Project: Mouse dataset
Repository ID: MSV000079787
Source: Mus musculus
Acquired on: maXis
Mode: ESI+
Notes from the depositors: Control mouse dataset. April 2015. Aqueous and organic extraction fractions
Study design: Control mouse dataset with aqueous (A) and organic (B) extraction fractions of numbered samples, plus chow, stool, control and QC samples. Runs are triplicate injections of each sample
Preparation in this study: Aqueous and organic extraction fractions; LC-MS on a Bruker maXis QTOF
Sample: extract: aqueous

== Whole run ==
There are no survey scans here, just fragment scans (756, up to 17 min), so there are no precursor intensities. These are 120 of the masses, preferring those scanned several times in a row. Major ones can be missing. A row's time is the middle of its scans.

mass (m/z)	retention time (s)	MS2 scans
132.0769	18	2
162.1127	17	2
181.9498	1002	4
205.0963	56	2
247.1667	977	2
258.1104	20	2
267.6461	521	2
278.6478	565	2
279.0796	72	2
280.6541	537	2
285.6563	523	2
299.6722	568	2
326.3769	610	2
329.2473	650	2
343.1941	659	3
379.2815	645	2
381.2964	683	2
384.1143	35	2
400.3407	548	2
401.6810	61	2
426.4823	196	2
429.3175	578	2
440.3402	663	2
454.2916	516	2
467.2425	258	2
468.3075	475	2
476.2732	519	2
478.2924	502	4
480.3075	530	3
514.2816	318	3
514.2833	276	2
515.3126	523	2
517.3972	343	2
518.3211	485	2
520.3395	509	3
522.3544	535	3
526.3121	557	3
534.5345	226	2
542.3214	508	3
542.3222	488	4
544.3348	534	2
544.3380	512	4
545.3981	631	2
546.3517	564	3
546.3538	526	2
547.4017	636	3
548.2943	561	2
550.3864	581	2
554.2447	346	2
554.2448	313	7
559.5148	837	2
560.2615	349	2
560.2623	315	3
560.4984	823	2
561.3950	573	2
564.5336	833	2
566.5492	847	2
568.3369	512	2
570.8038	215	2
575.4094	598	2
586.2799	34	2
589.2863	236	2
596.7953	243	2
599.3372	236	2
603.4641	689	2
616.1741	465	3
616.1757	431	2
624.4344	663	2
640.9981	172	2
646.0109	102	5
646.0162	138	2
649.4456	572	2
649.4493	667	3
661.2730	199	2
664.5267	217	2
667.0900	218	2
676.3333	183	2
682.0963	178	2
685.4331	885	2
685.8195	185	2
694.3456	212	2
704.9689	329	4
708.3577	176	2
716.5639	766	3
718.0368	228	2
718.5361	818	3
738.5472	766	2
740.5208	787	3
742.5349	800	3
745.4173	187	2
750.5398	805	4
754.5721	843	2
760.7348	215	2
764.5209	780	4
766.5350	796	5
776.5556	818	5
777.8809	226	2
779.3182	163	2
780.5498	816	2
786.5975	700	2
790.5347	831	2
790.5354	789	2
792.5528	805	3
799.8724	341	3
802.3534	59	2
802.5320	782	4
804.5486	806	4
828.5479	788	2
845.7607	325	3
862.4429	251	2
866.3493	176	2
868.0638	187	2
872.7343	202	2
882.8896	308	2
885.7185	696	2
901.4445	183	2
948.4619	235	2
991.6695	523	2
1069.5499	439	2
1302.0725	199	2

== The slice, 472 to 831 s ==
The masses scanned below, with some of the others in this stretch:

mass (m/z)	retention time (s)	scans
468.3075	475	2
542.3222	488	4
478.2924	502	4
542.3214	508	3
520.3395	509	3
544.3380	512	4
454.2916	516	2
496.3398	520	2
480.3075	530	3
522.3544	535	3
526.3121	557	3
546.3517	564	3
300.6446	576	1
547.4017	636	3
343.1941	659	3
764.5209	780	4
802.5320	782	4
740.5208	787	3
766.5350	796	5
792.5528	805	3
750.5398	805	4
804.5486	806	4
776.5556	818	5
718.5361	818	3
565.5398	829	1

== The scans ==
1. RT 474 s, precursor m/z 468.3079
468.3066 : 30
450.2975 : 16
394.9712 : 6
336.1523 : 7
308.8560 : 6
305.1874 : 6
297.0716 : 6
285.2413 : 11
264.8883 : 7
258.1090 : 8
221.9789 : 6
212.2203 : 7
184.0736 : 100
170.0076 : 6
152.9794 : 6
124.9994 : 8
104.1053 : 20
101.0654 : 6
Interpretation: Level 3: LPC 14:0 | C22H46NO7P | [M+H]+. Branching and the place of the chain on the backbone are not determined.
Peaks: 124.9994 = C2H6O4P+ | 258.1090 = C8H21NO6P+ | 285.2413 = C17H33O3+ | 305.1874 = C15H30O4P+ | 450.2975 = C22H45NO6P+ | 468.3066 = C22H47NO7P+ precursor

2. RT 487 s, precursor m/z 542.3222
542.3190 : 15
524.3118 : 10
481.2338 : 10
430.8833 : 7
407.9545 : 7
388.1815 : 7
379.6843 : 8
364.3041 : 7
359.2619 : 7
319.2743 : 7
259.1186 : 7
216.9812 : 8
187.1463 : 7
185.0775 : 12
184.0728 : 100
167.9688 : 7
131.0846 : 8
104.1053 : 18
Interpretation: lysophosphatidylcholine; LPC 20:5; C28H48NO7P; [M+H]+. Double-bond position and branching are not determined.
Peaks: 131.0846 = C10H11+ | 167.9688 = C2H3NO6P+ | 184.0728 = C5H15NO4P+ | 187.1463 = C14H19+ | 524.3118 = C28H47NO6P+ | 542.3190 = C28H49NO7P+ precursor

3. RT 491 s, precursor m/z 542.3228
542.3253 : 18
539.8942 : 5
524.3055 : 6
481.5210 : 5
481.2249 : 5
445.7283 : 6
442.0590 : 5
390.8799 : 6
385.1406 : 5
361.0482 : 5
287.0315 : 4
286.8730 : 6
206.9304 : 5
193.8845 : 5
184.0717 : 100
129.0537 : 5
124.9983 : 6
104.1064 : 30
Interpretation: Level 3: LPC 20:5 | C28H48NO7P | [M+H]+. Double-bond position and branching are not determined.
Peaks: 104.1064 = C5H14NO+ | 124.9983 = C2H6O4P+ | 129.0537 = C6H9O3+ | 184.0717 = C5H15NO4P+ | 385.1406 = C18H26O7P+ | 542.3253 = C28H49NO7P+ precursor

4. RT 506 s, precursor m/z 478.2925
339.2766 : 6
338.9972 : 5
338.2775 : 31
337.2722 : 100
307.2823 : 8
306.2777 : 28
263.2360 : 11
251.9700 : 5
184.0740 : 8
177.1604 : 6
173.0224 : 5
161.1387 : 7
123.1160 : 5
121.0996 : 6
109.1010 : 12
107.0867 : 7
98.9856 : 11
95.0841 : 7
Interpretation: The ion is C23H45NO7P+. Confidence 0.99. Likely class: Glycerophospholipids.
Peaks: 95.0841 = C7H11+ | 109.1010 = C8H13+ | 121.0996 = C9H13+ | 123.1160 = C9H15+ | 263.2360 = C18H31O+ | 306.2777 = C20H36NO+ | 337.2722 = C21H37O3+

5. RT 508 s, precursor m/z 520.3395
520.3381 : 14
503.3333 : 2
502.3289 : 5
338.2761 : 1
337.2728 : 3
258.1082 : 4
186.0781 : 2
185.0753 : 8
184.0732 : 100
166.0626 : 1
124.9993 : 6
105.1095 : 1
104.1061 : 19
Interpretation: Level 3: LPC 18:2 | C26H50NO7P | [M+H]+. Double-bond position and branching are not determined.
Peaks: 104.1061 = C5H14NO+ | 124.9993 = C2H6O4P+ | 184.0732 = C5H15NO4P+ | 502.3289 = C26H49NO6P+ | 520.3381 = C26H51NO7P+ precursor

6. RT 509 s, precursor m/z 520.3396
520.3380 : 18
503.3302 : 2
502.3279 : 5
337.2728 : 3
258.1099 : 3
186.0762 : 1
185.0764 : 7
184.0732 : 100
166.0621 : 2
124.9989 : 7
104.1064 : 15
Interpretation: Fragments are those of a lysophosphatidylcholine. Mass fits LPC 18:2, C26H50NO7P, as [M+H]+.
Peaks: 104.1064 = C5H14NO+ | 124.9989 = C2H6O4P+ | 184.0732 = C5H15NO4P+ | 502.3279 = C26H49NO6P+ | 520.3380 = C26H51NO7P+ precursor

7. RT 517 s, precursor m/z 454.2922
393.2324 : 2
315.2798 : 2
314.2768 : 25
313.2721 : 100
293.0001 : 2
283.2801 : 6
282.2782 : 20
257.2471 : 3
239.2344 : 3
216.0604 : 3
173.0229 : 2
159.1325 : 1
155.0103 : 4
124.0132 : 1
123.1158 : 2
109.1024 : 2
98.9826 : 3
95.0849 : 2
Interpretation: Fragments are those of a lysophosphatidylethanolamine. Mass fits LPE 16:0, C21H44NO7P, as [M+H]+. Branching and the place of the chain on the backbone are not determined.
Peaks: 282.2782 = C18H36NO+ | 313.2721 = C19H37O3+

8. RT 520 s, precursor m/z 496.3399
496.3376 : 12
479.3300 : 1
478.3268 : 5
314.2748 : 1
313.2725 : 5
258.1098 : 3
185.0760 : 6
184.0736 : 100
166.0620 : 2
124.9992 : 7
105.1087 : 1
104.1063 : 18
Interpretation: Level 3: LPC 16:0 | C24H50NO7P | [M+H]+.
Peaks: 104.1063 = C5H14NO+ | 124.9992 = C2H6O4P+ | 313.2725 = C19H37O3+ | 478.3268 = C24H49NO6P+ | 496.3376 = C24H51NO7P+ precursor

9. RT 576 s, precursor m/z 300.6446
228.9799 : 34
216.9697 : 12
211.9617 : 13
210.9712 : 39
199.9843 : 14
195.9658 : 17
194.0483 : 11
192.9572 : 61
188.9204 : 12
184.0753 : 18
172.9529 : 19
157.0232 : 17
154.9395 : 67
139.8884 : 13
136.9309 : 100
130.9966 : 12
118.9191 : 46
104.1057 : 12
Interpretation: Likely inorganic or metal-containing ion. A better scan would help confirm this. Confidence 0.76.

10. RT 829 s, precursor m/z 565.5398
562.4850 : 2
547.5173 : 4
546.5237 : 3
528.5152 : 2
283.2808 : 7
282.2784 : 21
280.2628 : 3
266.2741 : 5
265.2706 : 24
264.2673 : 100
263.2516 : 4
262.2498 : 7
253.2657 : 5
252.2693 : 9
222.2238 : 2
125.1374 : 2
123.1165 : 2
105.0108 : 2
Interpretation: A weak lead: Cer 36:2;O2, C36H69NO3, [M+H]+. What was isolated is the M+1 isotope of that ion. Confidence 0.64.

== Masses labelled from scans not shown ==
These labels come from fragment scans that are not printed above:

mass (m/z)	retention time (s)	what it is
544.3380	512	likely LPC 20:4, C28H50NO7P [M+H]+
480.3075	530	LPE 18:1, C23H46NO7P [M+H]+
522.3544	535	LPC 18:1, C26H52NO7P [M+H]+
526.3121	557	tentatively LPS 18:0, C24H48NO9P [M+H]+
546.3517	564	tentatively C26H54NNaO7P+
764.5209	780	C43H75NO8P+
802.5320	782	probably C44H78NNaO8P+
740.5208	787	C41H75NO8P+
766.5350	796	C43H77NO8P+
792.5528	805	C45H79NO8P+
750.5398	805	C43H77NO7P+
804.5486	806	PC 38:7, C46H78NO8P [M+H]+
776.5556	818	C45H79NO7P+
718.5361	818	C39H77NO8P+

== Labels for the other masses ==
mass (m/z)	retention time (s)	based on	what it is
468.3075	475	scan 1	LPC 14:0, C22H46NO7P [M+H]+
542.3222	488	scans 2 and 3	LPC 20:5, C28H48NO7P [M+H]+
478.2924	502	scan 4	C23H45NO7P+
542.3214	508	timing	probably [M+Na]+ of the molecule that gives 520.3395 (LPC 18:2)
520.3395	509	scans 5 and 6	LPC 18:2, C26H50NO7P [M+H]+
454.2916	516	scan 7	LPE 16:0, C21H44NO7P [M+H]+
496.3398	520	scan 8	LPC 16:0, C24H50NO7P [M+H]+
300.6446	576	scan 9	probably an inorganic or metal-containing ion
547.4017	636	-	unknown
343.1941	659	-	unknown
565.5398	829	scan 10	perhaps an isotope peak of C36H70NO3+

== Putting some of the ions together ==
- At 509 s, 2 masses probably come from one molecule, LPC 18:2 (C26H50NO7P): 520.3395 [M+H]+ and 542.3214 [M+Na]+.